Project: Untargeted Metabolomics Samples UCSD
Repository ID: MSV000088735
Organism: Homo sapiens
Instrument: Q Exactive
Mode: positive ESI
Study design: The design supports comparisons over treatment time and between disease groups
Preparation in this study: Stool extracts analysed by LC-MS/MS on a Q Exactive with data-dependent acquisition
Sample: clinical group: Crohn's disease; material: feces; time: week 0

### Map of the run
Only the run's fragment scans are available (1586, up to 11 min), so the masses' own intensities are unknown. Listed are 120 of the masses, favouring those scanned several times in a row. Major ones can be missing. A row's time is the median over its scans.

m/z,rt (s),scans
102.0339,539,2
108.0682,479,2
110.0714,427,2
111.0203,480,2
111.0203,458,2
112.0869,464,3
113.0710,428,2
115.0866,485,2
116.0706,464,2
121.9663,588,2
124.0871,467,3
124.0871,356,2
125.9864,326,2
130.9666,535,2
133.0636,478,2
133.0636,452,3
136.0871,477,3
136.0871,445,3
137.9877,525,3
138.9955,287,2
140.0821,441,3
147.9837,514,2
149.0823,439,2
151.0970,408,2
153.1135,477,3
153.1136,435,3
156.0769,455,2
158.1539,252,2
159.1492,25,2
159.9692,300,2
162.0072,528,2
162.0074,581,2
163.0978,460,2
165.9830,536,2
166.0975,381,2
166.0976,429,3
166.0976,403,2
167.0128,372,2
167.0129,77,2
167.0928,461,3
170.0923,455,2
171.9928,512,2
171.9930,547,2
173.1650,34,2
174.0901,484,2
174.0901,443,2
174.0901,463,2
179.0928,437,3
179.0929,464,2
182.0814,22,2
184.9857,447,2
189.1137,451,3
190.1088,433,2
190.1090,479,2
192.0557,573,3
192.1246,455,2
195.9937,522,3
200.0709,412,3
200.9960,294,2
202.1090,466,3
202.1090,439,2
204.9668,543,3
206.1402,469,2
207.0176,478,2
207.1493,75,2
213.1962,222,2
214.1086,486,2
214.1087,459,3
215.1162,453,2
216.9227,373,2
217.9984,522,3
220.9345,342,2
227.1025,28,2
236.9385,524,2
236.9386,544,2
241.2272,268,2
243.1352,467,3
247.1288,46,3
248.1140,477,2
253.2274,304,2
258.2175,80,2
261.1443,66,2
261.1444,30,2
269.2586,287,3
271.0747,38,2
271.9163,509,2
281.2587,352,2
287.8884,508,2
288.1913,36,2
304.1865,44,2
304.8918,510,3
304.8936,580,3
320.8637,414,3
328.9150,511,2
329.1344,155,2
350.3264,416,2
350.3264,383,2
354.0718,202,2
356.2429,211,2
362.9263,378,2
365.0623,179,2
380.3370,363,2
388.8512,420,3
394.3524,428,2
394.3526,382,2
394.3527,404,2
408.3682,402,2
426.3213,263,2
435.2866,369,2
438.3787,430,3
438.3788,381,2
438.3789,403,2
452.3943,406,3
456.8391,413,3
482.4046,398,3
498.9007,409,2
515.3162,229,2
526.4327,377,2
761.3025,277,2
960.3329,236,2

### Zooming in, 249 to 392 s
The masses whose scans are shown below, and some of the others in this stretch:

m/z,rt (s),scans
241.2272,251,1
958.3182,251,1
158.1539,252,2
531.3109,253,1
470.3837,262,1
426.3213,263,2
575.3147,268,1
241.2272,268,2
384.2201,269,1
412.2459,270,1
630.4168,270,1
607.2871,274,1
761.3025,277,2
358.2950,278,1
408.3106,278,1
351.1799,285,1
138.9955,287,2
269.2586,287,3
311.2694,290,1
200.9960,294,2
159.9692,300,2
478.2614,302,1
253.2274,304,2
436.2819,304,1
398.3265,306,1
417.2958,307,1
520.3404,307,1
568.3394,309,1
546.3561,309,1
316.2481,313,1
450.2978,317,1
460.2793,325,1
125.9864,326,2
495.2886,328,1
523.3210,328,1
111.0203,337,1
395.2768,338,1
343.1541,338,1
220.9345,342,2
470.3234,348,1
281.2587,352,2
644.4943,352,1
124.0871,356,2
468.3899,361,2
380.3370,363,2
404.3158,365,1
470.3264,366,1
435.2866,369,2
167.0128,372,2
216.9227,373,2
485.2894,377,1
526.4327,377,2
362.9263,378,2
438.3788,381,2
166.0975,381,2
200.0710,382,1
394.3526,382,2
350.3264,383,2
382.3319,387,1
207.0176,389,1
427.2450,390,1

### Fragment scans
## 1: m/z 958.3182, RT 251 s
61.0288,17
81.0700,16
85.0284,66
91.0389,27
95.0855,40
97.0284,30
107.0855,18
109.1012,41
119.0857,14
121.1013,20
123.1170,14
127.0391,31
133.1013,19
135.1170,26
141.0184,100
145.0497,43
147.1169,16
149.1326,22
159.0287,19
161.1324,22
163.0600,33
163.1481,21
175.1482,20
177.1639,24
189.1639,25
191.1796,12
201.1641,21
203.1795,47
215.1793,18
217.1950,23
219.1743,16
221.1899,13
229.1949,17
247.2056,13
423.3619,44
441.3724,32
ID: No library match. No formula scored well. Low-mass fragments fit 145.0497 C6H9O4+, 141.0184 C6H5O4+, 109.1012 C8H13+, 95.0855 C7H11+, 85.0284 C4H5O2+.

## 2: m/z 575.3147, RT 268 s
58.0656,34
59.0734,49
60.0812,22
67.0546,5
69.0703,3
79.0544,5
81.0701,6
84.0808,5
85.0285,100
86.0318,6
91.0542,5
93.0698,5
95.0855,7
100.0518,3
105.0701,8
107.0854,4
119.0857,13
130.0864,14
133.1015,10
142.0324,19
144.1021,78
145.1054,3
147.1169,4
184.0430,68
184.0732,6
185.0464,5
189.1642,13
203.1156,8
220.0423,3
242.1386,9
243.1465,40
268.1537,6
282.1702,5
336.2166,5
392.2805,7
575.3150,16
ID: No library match. Tentative formulas, best first: C31H47N2O6S+, score 0.56. Low-mass fragments fit 144.1021 C7H14NO2+, 130.0864 C6H12NO2+, 85.0285 C4H5O2+, 60.0812 C3H10N+, 58.0656 C3H8N+. Possible markers: 85.0285 (the acylcarnitine marker).

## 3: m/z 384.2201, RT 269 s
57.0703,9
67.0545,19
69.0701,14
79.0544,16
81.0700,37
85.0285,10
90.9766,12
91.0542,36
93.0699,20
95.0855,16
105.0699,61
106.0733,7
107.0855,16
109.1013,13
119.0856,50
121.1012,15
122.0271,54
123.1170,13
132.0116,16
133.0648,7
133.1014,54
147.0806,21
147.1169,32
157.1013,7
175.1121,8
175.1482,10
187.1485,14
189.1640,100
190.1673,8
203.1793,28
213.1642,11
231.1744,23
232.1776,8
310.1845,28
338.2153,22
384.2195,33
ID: Likely formula C20H33NO4S ([M+H]+, ion C20H34NO4S+).

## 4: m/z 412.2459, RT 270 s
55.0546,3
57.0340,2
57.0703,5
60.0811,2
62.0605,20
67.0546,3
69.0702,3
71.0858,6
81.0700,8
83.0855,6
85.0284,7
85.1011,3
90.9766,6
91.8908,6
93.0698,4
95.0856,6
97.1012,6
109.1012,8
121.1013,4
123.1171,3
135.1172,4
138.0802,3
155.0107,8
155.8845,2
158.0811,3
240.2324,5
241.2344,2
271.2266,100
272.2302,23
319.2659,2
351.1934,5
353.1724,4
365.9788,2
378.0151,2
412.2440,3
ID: [M+H]+ of LPE 13:0, C18H38NO7P (rule-based lipid annotation).

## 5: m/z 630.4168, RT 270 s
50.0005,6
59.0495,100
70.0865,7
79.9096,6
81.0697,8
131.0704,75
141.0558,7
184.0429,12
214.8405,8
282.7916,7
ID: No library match. No formula scored well. Low-mass fragments fit 131.0704 C6H11O3+, 81.0697 C6H9+, 59.0495 C3H7O+.

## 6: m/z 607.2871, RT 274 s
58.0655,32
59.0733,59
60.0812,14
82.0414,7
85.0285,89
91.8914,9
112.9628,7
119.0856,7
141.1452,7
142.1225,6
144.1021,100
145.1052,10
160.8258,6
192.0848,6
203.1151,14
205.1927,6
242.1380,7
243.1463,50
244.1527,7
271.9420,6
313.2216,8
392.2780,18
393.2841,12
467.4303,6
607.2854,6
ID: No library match. No formula scored well. Low-mass fragments fit 144.1021 C7H14NO2+, 119.0856 C9H11+, 85.0285 C4H5O2+, 60.0812 C3H10N+, 58.0655 C3H8N+. Possible markers: 85.0285 (the acylcarnitine marker).

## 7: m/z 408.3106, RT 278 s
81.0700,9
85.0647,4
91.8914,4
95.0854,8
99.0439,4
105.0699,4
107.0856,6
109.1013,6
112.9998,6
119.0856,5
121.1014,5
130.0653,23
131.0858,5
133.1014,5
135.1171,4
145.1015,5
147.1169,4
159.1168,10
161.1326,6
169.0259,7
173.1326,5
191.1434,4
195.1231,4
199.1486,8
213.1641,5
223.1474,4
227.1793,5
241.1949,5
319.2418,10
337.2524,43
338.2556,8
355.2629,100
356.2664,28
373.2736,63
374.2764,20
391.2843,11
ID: Composition C24H42NO4+; not identified further. Class: Steroids and steroid derivatives.

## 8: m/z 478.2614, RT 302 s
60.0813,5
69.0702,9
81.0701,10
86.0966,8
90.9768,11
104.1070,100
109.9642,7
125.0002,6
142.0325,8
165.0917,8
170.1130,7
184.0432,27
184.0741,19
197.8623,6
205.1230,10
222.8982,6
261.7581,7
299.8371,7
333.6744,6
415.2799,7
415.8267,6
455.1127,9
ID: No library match. No formula scored well. Low-mass fragments fit 104.1070 C5H14NO+, 86.0966 C5H12N+, 81.0701 C6H9+, 69.0702 C5H9+. Possible markers: 104.1070 (choline).

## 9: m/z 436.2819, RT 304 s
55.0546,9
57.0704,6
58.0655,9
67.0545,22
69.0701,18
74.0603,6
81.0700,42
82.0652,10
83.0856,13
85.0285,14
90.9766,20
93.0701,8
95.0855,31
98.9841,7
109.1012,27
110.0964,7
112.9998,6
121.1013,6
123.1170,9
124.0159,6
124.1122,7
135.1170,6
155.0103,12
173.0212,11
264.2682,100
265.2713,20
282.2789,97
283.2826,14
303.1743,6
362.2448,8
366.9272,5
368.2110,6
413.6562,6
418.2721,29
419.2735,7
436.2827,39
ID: Likely the lipid LPE O-16:2 (C21H42NO6P, [M+H]+).

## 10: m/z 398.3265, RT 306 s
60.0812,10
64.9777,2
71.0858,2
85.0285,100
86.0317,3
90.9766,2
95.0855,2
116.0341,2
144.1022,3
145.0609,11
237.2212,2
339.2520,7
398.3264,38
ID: [M+H]+ of CAR 16:1, C23H43NO4 (rule-based lipid annotation).

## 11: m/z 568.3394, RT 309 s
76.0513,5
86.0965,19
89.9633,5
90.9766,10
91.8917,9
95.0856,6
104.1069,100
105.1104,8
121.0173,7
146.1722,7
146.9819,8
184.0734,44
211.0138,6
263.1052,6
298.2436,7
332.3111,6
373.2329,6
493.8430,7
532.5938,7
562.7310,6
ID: Best ion formula, uncertain: C28H52NNaO7P+. Class: Glycerophospholipids.

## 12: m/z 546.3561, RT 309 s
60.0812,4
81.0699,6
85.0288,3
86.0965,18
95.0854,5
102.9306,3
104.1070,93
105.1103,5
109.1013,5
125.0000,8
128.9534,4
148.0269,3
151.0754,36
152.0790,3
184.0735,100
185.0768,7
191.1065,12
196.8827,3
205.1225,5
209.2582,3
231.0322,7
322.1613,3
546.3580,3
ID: Lipid: LPC 20:3 (C28H52NO7P, [M+H]+).

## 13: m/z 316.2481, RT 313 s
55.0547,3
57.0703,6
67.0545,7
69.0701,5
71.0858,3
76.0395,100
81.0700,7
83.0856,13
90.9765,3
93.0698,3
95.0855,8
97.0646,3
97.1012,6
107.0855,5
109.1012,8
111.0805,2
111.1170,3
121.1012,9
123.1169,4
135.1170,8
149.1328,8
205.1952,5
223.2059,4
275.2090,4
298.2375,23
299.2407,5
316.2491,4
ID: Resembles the [M+H]+ spectrum of 3-hydroxyhexadecanoyl glycine (CCCCCCCCCCCCCC(O)CC(=O)NCC(=O)O, m/z 330.2639); the precursor differs by -CH2. That gives C17H33NO4 ([M+H]+). Likely change: one CH2 fewer (demethylated form or lower homolog).

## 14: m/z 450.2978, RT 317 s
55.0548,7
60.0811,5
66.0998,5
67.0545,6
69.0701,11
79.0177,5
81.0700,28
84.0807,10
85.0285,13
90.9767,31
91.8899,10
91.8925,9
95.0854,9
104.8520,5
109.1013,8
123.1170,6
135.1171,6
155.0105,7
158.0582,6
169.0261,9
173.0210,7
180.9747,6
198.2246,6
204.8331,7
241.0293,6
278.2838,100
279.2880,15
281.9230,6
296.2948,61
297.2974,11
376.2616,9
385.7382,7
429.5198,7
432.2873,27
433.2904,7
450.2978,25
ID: Composition C22H45NO6P+; not identified further. Class: Glycerophospholipids.

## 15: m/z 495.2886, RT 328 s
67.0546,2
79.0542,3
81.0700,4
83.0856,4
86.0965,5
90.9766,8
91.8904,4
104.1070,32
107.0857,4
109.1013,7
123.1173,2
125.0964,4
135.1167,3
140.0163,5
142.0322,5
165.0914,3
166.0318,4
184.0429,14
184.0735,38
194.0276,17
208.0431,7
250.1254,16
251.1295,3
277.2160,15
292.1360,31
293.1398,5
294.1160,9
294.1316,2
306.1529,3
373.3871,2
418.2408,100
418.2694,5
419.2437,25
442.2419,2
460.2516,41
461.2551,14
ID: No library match. Tentative formulas, best first: C26H43N2O5S+, score 0.51. Mass differences fit H2O + NH3 to 460.2516. Low-mass fragments fit 109.1013 C8H13+, 104.1070 C5H14NO+, 86.0965 C5H12N+. Possible markers: 104.1070 (choline).

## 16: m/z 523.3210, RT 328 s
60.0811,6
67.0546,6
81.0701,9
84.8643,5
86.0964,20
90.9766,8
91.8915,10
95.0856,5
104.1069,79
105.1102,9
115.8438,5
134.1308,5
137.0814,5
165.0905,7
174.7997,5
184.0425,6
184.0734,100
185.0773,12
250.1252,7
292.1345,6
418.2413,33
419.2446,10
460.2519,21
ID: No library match. No formula scored well. Low-mass fragments fit 104.1069 C5H14NO+, 86.0964 C5H12N+, 81.0701 C6H9+, 67.0546 C5H7+, 60.0811 C3H10N+. Possible markers: 104.1069 (choline).

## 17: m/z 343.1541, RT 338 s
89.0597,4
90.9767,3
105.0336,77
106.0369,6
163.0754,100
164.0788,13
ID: Composition C20H23O5+; not identified further.

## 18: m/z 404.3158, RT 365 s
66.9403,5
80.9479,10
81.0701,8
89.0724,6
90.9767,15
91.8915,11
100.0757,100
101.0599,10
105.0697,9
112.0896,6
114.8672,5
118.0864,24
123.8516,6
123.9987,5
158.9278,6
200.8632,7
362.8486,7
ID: Likely formula C25H41NO3 ([M+H]+, ion C25H42NO3+).

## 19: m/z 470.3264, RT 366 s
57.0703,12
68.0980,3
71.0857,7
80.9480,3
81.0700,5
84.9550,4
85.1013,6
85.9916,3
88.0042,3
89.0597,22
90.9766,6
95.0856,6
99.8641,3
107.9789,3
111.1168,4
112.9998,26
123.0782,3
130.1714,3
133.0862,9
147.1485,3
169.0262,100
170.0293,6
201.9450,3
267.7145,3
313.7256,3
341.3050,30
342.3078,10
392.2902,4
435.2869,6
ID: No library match. No formula scored well. Low-mass fragments fit 133.0862 C6H13O3+, 95.0856 C7H11+, 89.0597 C4H9O2+, 71.0857 C5H11+, 57.0703 C4H9+. Possible markers: 89.0597 (polyethylene glycol unit).

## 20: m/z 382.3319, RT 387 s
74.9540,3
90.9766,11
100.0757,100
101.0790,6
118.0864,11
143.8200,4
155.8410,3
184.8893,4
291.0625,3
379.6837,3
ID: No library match. Tentative formulas, best first: C23H44NO3+, score 0.39. Low-mass fragments fit 118.0864 C5H12NO2+, 100.0757 C5H10NO+.

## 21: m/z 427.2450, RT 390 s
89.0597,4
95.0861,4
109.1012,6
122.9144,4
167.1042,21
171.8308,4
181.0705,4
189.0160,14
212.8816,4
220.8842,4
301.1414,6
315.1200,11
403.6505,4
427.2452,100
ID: Likely formula C24H36O5 ([M+Na]+, ion C24H36NaO5+). Class: Benzene and substituted derivatives.
Ranked candidates for C24H36O5 [M+Na]+:
- CCCCC(CC)COC(=O)c1ccccc1C(=O)OCC(CC)CCC(C)=O (in silico) 0.08
- 2-O-octanoyl 1-O-octyl benzene-1,2-dicarboxylate, CCCCCCCCOC(=O)c1ccccc1C(=O)OC(=O)CCCCCCC 0.05
- something else 0.87

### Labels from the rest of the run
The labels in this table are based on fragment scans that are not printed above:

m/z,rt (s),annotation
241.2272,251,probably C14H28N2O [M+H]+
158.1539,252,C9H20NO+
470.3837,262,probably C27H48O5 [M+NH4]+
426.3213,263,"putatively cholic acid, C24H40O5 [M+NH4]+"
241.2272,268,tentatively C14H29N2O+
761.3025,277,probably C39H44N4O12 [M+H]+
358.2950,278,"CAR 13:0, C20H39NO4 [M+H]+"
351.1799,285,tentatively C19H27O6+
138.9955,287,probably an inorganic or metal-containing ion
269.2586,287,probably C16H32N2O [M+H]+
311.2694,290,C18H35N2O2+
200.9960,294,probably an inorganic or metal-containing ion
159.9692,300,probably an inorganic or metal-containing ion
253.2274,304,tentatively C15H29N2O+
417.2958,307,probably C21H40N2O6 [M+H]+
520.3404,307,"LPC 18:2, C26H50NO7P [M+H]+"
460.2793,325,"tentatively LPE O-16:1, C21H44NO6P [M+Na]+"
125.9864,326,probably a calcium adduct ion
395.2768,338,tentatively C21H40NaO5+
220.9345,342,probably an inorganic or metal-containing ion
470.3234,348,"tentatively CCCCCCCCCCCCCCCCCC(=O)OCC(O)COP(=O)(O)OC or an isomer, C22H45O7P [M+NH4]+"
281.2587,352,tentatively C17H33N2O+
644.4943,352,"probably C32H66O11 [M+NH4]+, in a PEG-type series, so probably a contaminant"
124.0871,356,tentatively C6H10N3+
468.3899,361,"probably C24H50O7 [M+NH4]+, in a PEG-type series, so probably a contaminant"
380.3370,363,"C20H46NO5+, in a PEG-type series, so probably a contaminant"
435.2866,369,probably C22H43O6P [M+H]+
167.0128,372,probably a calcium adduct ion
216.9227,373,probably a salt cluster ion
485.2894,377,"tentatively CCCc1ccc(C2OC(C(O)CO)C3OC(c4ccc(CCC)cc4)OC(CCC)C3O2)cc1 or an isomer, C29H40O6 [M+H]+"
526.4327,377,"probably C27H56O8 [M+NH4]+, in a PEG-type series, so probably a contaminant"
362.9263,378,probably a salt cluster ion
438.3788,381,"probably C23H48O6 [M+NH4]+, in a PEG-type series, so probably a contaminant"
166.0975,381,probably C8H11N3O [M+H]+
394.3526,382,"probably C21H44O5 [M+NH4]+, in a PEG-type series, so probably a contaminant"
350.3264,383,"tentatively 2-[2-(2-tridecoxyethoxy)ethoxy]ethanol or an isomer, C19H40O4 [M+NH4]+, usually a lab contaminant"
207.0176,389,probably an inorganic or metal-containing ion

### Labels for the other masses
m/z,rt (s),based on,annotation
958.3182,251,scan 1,unlabelled
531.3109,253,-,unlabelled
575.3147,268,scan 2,unlabelled
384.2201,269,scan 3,probably C20H33NO4S [M+H]+
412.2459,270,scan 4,"LPE 13:0, C18H38NO7P [M+H]+"
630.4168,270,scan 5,unlabelled
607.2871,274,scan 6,unlabelled
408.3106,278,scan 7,C24H42NO4+
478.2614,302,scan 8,unlabelled
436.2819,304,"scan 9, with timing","likely LPE O-16:2, C21H42NO6P [M+H]+, though it may just be [M+K]+ of the molecule that gives 398.3265 (CAR 16:1)"
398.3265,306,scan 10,"CAR 16:1, C23H43NO4 [M+H]+"
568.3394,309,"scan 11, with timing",probably [M+Na]+ of the molecule that gives 546.3561 (LPC 20:3)
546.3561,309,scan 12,"LPC 20:3, C28H52NO7P [M+H]+"
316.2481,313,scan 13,probably C17H33NO4 [M+H]+
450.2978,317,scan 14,C22H45NO6P+
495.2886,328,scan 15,unlabelled
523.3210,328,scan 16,unlabelled
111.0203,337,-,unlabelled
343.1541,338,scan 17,C20H23O5+
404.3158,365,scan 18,probably C25H41NO3 [M+H]+
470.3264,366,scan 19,unlabelled
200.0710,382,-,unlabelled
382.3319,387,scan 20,unlabelled
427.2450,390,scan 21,probably C24H36O5 [M+Na]+

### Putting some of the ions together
- At 309 s, 2 masses probably come from one molecule, LPC 20:3 (C28H52NO7P): 546.3561 [M+H]+ and 568.3394 [M+Na]+.